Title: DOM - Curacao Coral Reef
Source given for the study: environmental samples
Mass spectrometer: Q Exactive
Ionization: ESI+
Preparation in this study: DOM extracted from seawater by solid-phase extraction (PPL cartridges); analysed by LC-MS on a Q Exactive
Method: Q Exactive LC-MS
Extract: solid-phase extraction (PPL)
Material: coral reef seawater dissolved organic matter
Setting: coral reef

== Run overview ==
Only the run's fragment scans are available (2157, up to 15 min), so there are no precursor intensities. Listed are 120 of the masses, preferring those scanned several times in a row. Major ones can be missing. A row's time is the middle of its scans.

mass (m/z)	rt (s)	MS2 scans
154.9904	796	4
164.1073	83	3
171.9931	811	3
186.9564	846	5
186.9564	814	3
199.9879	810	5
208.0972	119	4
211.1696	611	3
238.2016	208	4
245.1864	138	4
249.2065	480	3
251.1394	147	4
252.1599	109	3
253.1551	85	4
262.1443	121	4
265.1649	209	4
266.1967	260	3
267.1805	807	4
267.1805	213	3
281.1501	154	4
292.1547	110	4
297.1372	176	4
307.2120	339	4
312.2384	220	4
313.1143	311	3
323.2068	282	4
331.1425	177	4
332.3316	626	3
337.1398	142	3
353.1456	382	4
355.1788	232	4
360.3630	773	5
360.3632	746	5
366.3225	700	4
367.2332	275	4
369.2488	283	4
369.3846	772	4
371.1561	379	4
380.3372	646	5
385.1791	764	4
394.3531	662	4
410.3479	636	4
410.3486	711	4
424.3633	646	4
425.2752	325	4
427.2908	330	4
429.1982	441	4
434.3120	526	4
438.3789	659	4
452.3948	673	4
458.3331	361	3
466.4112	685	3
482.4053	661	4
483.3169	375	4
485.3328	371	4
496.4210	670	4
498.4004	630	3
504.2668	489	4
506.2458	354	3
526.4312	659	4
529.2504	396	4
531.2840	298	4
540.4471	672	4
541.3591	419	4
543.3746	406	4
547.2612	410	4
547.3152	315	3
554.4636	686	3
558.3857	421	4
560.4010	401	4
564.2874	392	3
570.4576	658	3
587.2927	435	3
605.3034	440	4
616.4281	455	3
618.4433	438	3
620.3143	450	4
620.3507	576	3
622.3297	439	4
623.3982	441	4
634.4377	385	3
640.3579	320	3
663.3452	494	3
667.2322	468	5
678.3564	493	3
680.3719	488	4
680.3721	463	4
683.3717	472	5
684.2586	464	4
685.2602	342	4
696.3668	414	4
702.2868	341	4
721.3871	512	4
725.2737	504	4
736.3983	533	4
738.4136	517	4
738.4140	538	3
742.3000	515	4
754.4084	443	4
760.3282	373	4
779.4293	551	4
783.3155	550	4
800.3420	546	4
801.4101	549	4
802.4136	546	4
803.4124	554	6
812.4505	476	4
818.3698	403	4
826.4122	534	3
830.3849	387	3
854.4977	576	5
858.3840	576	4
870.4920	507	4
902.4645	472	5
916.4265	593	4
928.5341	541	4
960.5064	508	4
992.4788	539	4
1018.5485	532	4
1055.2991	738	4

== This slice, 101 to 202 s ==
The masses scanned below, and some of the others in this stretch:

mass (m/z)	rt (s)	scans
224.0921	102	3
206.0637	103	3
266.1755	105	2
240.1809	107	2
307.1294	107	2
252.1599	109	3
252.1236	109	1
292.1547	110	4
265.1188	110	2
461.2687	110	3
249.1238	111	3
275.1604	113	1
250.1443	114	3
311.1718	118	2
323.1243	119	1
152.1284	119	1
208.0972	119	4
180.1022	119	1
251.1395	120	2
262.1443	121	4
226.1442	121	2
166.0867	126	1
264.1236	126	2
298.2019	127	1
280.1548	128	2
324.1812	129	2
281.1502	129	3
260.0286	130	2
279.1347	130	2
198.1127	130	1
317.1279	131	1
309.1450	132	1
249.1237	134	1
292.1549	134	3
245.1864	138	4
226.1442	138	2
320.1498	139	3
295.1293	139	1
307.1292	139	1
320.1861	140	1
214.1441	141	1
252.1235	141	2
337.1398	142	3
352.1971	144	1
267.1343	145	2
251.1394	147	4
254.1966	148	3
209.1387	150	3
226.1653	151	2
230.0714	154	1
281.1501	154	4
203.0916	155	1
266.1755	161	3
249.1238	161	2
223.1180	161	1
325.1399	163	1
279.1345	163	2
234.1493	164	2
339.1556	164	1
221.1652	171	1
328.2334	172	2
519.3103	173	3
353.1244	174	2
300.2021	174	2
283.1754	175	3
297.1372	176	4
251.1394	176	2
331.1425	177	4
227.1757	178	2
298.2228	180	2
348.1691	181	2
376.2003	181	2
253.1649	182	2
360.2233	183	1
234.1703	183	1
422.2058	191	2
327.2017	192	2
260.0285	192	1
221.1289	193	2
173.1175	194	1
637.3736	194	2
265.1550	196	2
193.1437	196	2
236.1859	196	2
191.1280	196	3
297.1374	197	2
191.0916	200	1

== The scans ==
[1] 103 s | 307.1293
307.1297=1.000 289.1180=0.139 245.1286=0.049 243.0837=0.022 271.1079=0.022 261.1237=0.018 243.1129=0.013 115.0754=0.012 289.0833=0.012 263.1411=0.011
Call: Ion formula C15H19N2O5+; adduct and structure open. Confidence 0.98.
Annotated peaks: m/z 115.0754 C6H11O2+; m/z 243.1129 C14H15N2O2+; m/z 245.1286 C14H17N2O2+; m/z 261.1237 C14H17N2O3+; m/z 271.1079 C15H15N2O3+; m/z 289.1180 C15H17N2O4+; m/z 307.1297 C15H19N2O5+ (precursor)

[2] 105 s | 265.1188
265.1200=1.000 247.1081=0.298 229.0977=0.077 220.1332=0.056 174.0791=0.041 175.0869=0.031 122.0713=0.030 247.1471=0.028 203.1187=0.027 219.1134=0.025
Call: Ion formula C13H17N2O4+; adduct and structure open. Confidence 1.00.
Annotated peaks: m/z 174.0791 C10H10N2O+•; m/z 175.0869 C10H11N2O+; m/z 203.1187 C12H15N2O+; m/z 219.1134 C12H15N2O2+; m/z 229.0977 C13H13N2O2+; m/z 247.1081 C13H15N2O3+; m/z 265.1200 C13H17N2O4+ (precursor)

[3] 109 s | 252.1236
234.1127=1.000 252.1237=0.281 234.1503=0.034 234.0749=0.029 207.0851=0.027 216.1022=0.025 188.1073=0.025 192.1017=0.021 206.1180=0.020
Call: Likely formula C13H17NO4 ([M+H]+, ion C13H18NO4+). Confidence 0.95.
Annotated peaks: m/z 234.1127 C13H16NO3+; m/z 252.1237 C13H18NO4+ (precursor)

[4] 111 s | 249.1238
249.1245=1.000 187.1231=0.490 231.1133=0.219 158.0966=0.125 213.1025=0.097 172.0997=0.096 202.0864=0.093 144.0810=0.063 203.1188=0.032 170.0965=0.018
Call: Likely formula C13H16N2O3 ([M+H]+, ion C13H17N2O3+). Confidence 0.90.
Annotated peaks: m/z 144.0810 C10H10N+; m/z 158.0966 C11H12N+; m/z 172.0997 C11H12N2+•; m/z 187.1231 C12H15N2+; m/z 202.0864 C12H12NO2+; m/z 203.1188 C12H15N2O+; m/z 213.1025 C13H13N2O+; m/z 231.1133 C13H15N2O2+; m/z 249.1245 C13H17N2O3+ (precursor)

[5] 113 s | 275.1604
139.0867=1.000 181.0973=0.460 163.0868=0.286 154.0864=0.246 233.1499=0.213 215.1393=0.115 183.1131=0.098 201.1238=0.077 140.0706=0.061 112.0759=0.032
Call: Ion formula C12H23N2O5+; adduct and structure open. Confidence 0.95.
Annotated peaks: m/z 139.0867 C7H11N2O+; m/z 140.0706 C7H10NO2+; m/z 154.0864 C8H12NO2+; m/z 163.0868 C9H11N2O+; m/z 181.0973 C9H13N2O2+; m/z 183.1131 C9H15N2O2+; m/z 201.1238 C9H17N2O3+; m/z 215.1393 C10H19N2O3+; m/z 233.1499 C10H21N2O4+

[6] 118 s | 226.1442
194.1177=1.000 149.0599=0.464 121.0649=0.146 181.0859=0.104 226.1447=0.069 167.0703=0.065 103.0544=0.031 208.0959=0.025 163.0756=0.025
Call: Likely formula C12H19NO3 ([M+H]+, ion C12H20NO3+). Confidence 0.93.
Annotated peaks: m/z 121.0649 C8H9O+; m/z 149.0599 C9H9O2+; m/z 167.0703 C9H11O3+; m/z 181.0859 C10H13O3+; m/z 194.1177 C11H16NO2+; m/z 226.1447 C12H20NO3+ (precursor)

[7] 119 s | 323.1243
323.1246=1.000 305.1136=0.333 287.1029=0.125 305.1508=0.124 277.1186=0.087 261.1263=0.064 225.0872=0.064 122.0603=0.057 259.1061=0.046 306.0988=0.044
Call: Ion formula C15H19N2O6+; adduct and structure open. Confidence 0.99.
Annotated peaks: m/z 122.0603 C7H8NO+; m/z 225.0872 C10H13N2O4+; m/z 259.1061 C11H17NO6+•; m/z 277.1186 C14H17N2O4+; m/z 287.1029 C15H15N2O4+; m/z 305.1136 C15H17N2O5+; m/z 323.1246 C15H19N2O6+ (precursor)

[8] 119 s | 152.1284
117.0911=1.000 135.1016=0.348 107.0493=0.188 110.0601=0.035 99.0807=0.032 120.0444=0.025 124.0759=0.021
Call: Likely formula C6H14O3 ([M+NH4]+, ion C6H18NO3+). Confidence 0.98.
Candidates for C6H14O3 [M+NH4]+, with the chance of each: 25% Trimethylolpropane, CCC(CO)(CO)CO; 13% 1,1'-oxydi-2-propanol, CC(O)COCC(C)O; 3% 3-(3-hydroxypropoxy)propan-1-ol, OCCCOCCCO; 59% not listed
Annotated peaks: m/z 117.0911 C6H13O2+; m/z 135.1016 C6H15O3+

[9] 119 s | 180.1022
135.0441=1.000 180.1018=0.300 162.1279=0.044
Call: Ion formula C10H14NO2+; adduct and structure open. Confidence 1.00.
Annotated peaks: m/z 135.0441 C8H7O2+; m/z 180.1018 C10H14NO2+ (precursor)

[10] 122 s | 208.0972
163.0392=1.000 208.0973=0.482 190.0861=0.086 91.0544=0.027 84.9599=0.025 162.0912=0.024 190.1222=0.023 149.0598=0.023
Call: Ion formula C11H14NO3+; adduct and structure open. Confidence 0.99.
Annotated peaks: m/z 163.0392 C9H7O3+; m/z 190.0861 C11H12NO2+; m/z 208.0973 C11H14NO3+ (precursor)

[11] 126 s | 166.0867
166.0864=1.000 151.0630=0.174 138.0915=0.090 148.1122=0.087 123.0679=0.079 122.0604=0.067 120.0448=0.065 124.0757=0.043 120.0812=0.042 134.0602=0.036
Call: Ion formula C9H12NO2+; adduct and structure open. Confidence 1.00.
Annotated peaks: m/z 120.0448 C7H6NO+; m/z 120.0812 C8H10N+; m/z 122.0604 C7H8NO+; m/z 123.0679 C7H9NO+•; m/z 124.0757 C7H10NO+; m/z 134.0602 C8H8NO+; m/z 138.0915 C8H12NO+; m/z 151.0630 C8H9NO2+•; m/z 166.0864 C9H12NO2+ (precursor)

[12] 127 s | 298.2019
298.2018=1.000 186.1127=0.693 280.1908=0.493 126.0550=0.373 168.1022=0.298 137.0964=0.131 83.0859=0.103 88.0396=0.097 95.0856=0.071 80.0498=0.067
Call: Ion formula C16H28NO4+; adduct and structure open. Confidence 1.00.
Annotated peaks: m/z 80.0498 C5H6N+; m/z 83.0859 C6H11+; m/z 88.0396 C3H6NO2+; m/z 95.0856 C7H11+; m/z 126.0550 C6H8NO2+; m/z 137.0964 C9H13O+; m/z 168.1022 C9H14NO2+; m/z 186.1127 C9H16NO3+; m/z 280.1908 C16H26NO3+; m/z 298.2018 C16H28NO4+ (precursor)

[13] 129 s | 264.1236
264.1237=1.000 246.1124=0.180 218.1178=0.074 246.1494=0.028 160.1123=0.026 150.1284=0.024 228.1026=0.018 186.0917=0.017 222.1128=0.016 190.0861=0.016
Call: Ion formula C14H18NO4+; adduct and structure open. Confidence 1.00.
Annotated peaks: m/z 150.1284 C10H16N+; m/z 160.1123 C11H14N+; m/z 186.0917 C12H12NO+; m/z 190.0861 C11H12NO2+; m/z 218.1178 C13H16NO2+; m/z 222.1128 C12H16NO3+; m/z 228.1026 C14H14NO2+; m/z 246.1124 C14H16NO3+; m/z 264.1237 C14H18NO4+ (precursor)

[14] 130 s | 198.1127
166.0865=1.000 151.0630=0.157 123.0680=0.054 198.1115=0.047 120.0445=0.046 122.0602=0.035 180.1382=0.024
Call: Likely formula C10H15NO3 ([M+H]+, ion C10H16NO3+). Confidence 0.98.
Annotated peaks: m/z 120.0445 C7H6NO+; m/z 151.0630 C8H9NO2+•; m/z 166.0865 C9H12NO2+; m/z 198.1115 C10H16NO3+ (precursor)

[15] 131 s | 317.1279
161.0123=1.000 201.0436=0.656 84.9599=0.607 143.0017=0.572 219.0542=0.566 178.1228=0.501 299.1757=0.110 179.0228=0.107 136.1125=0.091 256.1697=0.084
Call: Probably not a sample metabolite as such: calcium adduct ion, CaC13H25O6+. Confidence 0.63.

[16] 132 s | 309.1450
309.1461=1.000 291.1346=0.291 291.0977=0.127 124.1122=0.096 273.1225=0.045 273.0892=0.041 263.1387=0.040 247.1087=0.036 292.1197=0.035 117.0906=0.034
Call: Ion formula C15H21N2O5+; adduct and structure open. Confidence 0.99.
Annotated peaks: m/z 117.0906 C6H13O2+; m/z 124.1122 C8H14N+; m/z 247.1087 C13H15N2O3+; m/z 263.1387 C14H19N2O3+; m/z 273.1225 C15H17N2O3+; m/z 291.1346 C15H19N2O4+; m/z 309.1461 C15H21N2O5+ (precursor)

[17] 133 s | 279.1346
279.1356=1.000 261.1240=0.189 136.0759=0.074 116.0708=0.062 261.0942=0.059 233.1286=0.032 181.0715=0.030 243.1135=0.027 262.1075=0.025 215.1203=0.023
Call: Ion formula C14H19N2O4+; adduct and structure open. Confidence 0.95.
Annotated peaks: m/z 116.0708 C5H10NO2+; m/z 136.0759 C8H10NO+; m/z 233.1286 C13H17N2O2+; m/z 243.1135 C14H15N2O2+; m/z 261.1240 C14H17N2O3+; m/z 262.1075 C14H16NO4+; m/z 279.1356 C14H19N2O4+ (precursor)

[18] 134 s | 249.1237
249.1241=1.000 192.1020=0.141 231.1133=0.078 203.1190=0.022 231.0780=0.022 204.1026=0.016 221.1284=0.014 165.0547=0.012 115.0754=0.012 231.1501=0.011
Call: Ion formula C13H17N2O3+; adduct and structure open. Confidence 1.00.
Annotated peaks: m/z 115.0754 C6H11O2+; m/z 165.0547 C9H9O3+; m/z 192.1020 C11H14NO2+; m/z 203.1190 C12H15N2O+; m/z 204.1026 C12H14NO2+; m/z 221.1284 C12H17N2O2+; m/z 231.1133 C13H15N2O2+; m/z 249.1241 C13H17N2O3+ (precursor)

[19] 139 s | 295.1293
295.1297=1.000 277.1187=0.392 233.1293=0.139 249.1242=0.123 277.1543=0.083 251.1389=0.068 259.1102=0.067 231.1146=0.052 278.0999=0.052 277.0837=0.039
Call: Ion formula C14H19N2O5+; adduct and structure open. Confidence 1.00.
Annotated peaks: m/z 233.1293 C13H17N2O2+; m/z 249.1242 C13H17N2O3+; m/z 251.1389 C13H19N2O3+; m/z 277.1187 C14H17N2O4+; m/z 295.1297 C14H19N2O5+ (precursor)

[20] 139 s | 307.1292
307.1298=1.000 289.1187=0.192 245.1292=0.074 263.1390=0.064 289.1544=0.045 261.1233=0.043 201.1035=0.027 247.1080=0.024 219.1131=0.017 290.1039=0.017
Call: Ion formula C15H19N2O5+; adduct and structure open. Confidence 1.00.
Annotated peaks: m/z 219.1131 C12H15N2O2+; m/z 245.1292 C14H17N2O2+; m/z 247.1080 C13H15N2O3+; m/z 261.1233 C14H17N2O3+; m/z 263.1390 C14H19N2O3+; m/z 289.1187 C15H17N2O4+; m/z 307.1298 C15H19N2O5+ (precursor)

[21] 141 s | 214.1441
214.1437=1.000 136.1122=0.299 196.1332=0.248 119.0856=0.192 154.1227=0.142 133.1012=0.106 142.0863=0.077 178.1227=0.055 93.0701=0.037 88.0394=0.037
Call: Ion formula C11H20NO3+; adduct and structure open. Confidence 1.00.
Annotated peaks: m/z 88.0394 C3H6NO2+; m/z 93.0701 C7H9+; m/z 119.0856 C9H11+; m/z 133.1012 C10H13+; m/z 136.1122 C9H14N+; m/z 142.0863 C7H12NO2+; m/z 154.1227 C9H16NO+; m/z 178.1227 C11H16NO+; m/z 196.1332 C11H18NO2+; m/z 214.1437 C11H20NO3+ (precursor)

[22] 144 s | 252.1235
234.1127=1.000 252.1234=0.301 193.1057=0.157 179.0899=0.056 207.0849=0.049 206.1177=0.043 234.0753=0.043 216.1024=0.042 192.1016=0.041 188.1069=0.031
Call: Likely formula C13H17NO4 ([M+H]+, ion C13H18NO4+). Confidence 0.93.
Annotated peaks: m/z 192.1016 C11H14NO2+; m/z 206.1177 C12H16NO2+; m/z 216.1024 C13H14NO2+; m/z 234.1127 C13H16NO3+; m/z 252.1234 C13H18NO4+ (precursor)

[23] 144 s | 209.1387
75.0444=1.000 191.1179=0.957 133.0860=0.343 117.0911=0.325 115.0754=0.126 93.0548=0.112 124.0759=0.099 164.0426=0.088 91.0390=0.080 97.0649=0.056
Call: Likely formula C9H20O5 ([M+H]+, ion C9H21O5+). Confidence 0.98. Likely class: Glycerolipids.
Annotated peaks: m/z 75.0444 C3H7O2+; m/z 91.0390 C3H7O3+; m/z 93.0548 C3H9O3+; m/z 97.0649 C6H9O+; m/z 115.0754 C6H11O2+; m/z 117.0911 C6H13O2+; m/z 133.0860 C6H13O3+

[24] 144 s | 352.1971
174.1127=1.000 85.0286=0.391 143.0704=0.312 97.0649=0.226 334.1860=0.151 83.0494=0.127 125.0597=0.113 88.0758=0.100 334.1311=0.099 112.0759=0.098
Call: Best ion formula, uncertain: C15H30NO8+. Confidence 0.90.
Annotated peaks: m/z 83.0494 C5H7O+; m/z 85.0286 C4H5O2+; m/z 88.0758 C4H10NO+; m/z 97.0649 C6H9O+; m/z 112.0759 C6H10NO+; m/z 125.0597 C7H9O2+; m/z 143.0704 C7H11O3+; m/z 174.1127 C8H16NO3+; m/z 334.1860 C15H28NO7+

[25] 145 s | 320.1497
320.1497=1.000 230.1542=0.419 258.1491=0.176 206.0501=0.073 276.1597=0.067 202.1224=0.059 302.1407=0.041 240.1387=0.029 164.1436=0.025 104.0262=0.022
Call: Likely formula C17H21NO5 ([M+H]+, ion C17H22NO5+). Confidence 0.86.
Annotated peaks: m/z 164.1436 C11H18N+; m/z 202.1224 C13H16NO+; m/z 230.1542 C15H20NO+; m/z 240.1387 C16H18NO+; m/z 258.1491 C16H20NO2+; m/z 276.1597 C16H22NO3+; m/z 320.1497 C17H22NO5+ (precursor)

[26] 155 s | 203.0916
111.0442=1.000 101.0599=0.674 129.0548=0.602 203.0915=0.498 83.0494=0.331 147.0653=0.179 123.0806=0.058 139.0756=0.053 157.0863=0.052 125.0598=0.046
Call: Likely formula C9H14O5 ([M+H]+, ion C9H15O5+). Confidence 0.71.
Candidates, with the chance of each: 9% 6-(2,3-dihydroxypropoxy)-6-oxohexanoic acid, O=C(O)CCCCC(=O)OCC(O)CO as [M+H-H2O]+; 3% 6-(oxiran-2-ylmethoxy)-6-oxohexanoic acid, O=C(O)CCCCC(=O)OCC1CO1 as [M+H]+; 3% O=C1CCCCC(=O)OCC(O)CO1 as [M+H]+ (in silico); 85% not listed
Annotated peaks: m/z 83.0494 C5H7O+; m/z 101.0599 C5H9O2+; m/z 111.0442 C6H7O2+; m/z 123.0806 C8H11O+; m/z 125.0598 C7H9O2+; m/z 129.0548 C6H9O3+; m/z 139.0756 C8H11O2+; m/z 147.0653 C6H11O4+; m/z 157.0863 C8H13O3+; m/z 203.0915 C9H15O5+ (precursor)

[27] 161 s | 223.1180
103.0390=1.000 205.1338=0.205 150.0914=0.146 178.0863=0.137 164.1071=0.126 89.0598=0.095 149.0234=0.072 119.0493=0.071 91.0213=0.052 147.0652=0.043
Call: Likely formula C9H18O6 ([M+H]+, ion C9H19O6+). A better scan would help confirm this. Confidence 0.93.
Annotated peaks: m/z 89.0598 C4H9O2+; m/z 103.0390 C4H7O3+; m/z 119.0493 C8H7O+; m/z 147.0652 C6H11O4+

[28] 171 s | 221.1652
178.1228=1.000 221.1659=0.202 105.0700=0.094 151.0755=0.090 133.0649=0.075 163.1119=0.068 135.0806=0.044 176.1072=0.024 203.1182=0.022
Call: Ion formula C13H21N2O+; adduct and structure open. Confidence 0.94.
Annotated peaks: m/z 105.0700 C8H9+; m/z 133.0649 C9H9O+; m/z 135.0806 C9H11O+; m/z 163.1119 C11H15O+; m/z 178.1228 C11H16NO+; m/z 221.1659 C13H21N2O+ (precursor)

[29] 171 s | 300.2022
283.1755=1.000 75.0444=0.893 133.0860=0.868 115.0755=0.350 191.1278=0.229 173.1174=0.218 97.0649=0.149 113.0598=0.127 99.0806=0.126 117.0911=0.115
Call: Likely formula C12H26O7 ([M+NH4]+, ion C12H30NO7+). Confidence 1.00.
Annotated peaks: m/z 75.0444 C3H7O2+; m/z 97.0649 C6H9O+; m/z 99.0806 C6H11O+; m/z 113.0598 C6H9O2+; m/z 115.0755 C6H11O2+; m/z 117.0911 C6H13O2+; m/z 133.0860 C6H13O3+; m/z 173.1174 C9H17O3+; m/z 191.1278 C9H19O4+; m/z 283.1755 C12H27O7+

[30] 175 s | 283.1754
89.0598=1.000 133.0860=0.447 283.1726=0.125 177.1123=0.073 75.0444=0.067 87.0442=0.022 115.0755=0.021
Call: Elutes with scan 29, and together they fit one molecule, C12H26O7, as [M+NH4]+ there and [M+H]+ here. [M+H]+, C12H26O7, OCCOCCOCCOCCOCCOCCO, Hexaethylene glycol [level 2] No standard was run, so an isomer is possible. Class: Organooxygen compounds.
Annotated peaks: m/z 87.0442 C4H7O2+; m/z 89.0598 C4H9O2+ (piece *CCOCCO); m/z 133.0860 C6H13O3+ (piece *CCOCCOCCO); m/z 177.1123 C8H17O4+ (piece *CCOCCOCCOCCO); m/z 283.1726 C12H27O7+ (precursor)

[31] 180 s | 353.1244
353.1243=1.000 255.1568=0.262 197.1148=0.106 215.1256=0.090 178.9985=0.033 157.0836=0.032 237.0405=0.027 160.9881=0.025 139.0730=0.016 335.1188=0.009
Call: Likely formula C12H26O8S ([M+Na]+, ion C12H26NaO8S+). Confidence 0.74.
Annotated peaks: m/z 139.0730 C6H12NaO2+; m/z 157.0836 C6H14NaO3+; m/z 160.9881 C3H6NaO4S+; m/z 197.1148 C9H18NaO3+; m/z 215.1256 C9H20NaO4+; m/z 237.0405 C6H14NaO6S+; m/z 255.1568 C12H24NaO4+; m/z 353.1243 C12H26NaO8S+ (precursor)

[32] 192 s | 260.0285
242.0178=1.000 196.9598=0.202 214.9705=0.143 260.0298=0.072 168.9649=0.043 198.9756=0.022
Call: Likely formula C10H14BrNO2 ([M+H]+, ion C10H15BrNO2+). Confidence 1.00. Likely class: Benzene and substituted derivatives.
Candidates for C10H14BrNO2 [M+H]+, with the chance of each: 14% CN(C)Cc1cc(Br)cc(CO)c1O (in silico); 86% not listed
Annotated peaks: m/z 168.9649 C7H6Br+; m/z 196.9598 C8H6BrO+; m/z 214.9705 C8H8BrO2+; m/z 242.0178 C10H13BrNO+; m/z 260.0298 C10H15BrNO2+ (precursor)

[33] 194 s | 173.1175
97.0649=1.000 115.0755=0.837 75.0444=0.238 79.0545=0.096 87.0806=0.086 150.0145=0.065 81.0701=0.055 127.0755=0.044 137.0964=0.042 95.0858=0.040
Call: Ion formula C9H17O3+; adduct and structure open. Confidence 0.99.
Annotated peaks: m/z 75.0444 C3H7O2+; m/z 79.0545 C6H7+; m/z 81.0701 C6H9+; m/z 87.0806 C5H11O+; m/z 97.0649 C6H9O+; m/z 115.0755 C6H11O2+; m/z 127.0755 C7H11O2+; m/z 137.0964 C9H13O+

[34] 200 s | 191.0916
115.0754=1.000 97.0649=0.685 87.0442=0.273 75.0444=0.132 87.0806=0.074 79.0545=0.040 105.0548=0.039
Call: Likely formula C8H14O5 ([M+H]+, ion C8H15O5+). Confidence 0.93.
Annotated peaks: m/z 75.0444 C3H7O2+; m/z 79.0545 C6H7+; m/z 87.0442 C4H7O2+; m/z 87.0806 C5H11O+; m/z 97.0649 C6H9O+; m/z 115.0754 C6H11O2+

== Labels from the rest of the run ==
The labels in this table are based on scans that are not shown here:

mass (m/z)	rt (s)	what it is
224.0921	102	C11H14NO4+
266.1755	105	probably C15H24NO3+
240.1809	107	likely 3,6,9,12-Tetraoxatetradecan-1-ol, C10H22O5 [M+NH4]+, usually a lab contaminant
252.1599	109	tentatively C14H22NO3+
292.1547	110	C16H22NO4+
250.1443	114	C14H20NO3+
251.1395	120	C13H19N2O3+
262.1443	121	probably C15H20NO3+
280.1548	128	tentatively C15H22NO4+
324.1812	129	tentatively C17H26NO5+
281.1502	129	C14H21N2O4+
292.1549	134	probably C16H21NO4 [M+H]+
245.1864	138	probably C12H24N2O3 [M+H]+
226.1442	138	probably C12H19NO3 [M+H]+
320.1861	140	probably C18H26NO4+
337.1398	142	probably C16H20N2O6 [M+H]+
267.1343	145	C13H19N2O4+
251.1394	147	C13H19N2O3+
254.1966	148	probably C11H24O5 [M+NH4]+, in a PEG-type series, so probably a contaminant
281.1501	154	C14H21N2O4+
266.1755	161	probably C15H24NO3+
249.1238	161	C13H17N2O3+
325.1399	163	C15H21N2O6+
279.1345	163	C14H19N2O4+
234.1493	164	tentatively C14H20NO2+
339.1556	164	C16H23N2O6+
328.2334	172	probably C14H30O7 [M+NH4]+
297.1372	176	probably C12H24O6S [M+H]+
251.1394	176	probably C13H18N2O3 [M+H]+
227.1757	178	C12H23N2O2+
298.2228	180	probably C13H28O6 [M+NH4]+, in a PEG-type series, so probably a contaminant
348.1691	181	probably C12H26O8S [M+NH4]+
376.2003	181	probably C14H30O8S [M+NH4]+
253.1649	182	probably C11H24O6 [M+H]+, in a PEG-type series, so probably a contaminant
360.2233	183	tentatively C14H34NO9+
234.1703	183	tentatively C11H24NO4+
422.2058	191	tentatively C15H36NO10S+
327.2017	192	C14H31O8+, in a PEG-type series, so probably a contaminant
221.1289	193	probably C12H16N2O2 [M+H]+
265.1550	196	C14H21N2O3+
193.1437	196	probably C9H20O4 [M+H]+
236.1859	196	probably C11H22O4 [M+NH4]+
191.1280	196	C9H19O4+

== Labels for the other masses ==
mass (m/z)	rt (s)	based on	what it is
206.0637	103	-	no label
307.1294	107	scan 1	C15H19N2O5+
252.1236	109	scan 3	probably C13H17NO4 [M+H]+
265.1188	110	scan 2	C13H17N2O4+
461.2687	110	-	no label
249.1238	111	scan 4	probably C13H16N2O3 [M+H]+
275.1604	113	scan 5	C12H23N2O5+
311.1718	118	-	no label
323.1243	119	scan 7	C15H19N2O6+
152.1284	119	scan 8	probably C6H14O3 [M+NH4]+
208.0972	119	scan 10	C11H14NO3+
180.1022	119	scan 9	C10H14NO2+
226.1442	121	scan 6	probably C12H19NO3 [M+H]+
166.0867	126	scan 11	C9H12NO2+
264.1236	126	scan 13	C14H18NO4+
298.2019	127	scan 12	C16H28NO4+
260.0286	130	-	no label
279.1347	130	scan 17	C14H19N2O4+
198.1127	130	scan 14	probably C10H15NO3 [M+H]+
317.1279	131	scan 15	probably a calcium adduct ion
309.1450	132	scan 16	C15H21N2O5+
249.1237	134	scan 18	C13H17N2O3+
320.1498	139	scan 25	probably C17H21NO5 [M+H]+
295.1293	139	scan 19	C14H19N2O5+
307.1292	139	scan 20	C15H19N2O5+
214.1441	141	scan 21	C11H20NO3+
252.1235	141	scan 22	probably C13H17NO4 [M+H]+
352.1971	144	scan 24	tentatively C15H30NO8+
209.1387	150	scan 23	probably C9H20O5 [M+H]+
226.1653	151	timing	probably [M+NH4]+ of the molecule that gives 209.1387 (C9H20O5)
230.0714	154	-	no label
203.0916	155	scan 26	probably C9H14O5 [M+H]+
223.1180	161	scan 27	probably C9H18O6 [M+H]+
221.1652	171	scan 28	C13H21N2O+
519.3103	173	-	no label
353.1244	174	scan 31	probably C12H26O8S [M+Na]+
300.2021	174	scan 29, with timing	probably [M+NH4]+ of the molecule that gives 283.1754 (putatively Hexaethylene glycol), usually a lab contaminant
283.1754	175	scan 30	putatively Hexaethylene glycol, C12H26O7 [M+H]+, usually a lab contaminant
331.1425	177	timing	probably [M+H]+ of the molecule that gives 353.1244 (C12H26O8S)
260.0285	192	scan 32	probably C10H14BrNO2 [M+H]+
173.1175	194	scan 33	C9H17O3+
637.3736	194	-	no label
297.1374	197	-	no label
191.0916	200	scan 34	probably C8H14O5 [M+H]+

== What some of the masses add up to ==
- At 150 s, 2 masses probably come from one molecule, C9H20O5: 209.1387 [M+H]+ and 226.1653 [M+NH4]+.
- At 174 s, 2 masses probably come from one molecule, C12H26O8S: 353.1244 [M+Na]+ and 331.1425 [M+H]+.
- At 175 s, 2 masses probably come from one molecule, putatively Hexaethylene glycol (C12H26O7), usually a lab contaminant: 283.1754 [M+H]+ and 300.2021 [M+NH4]+.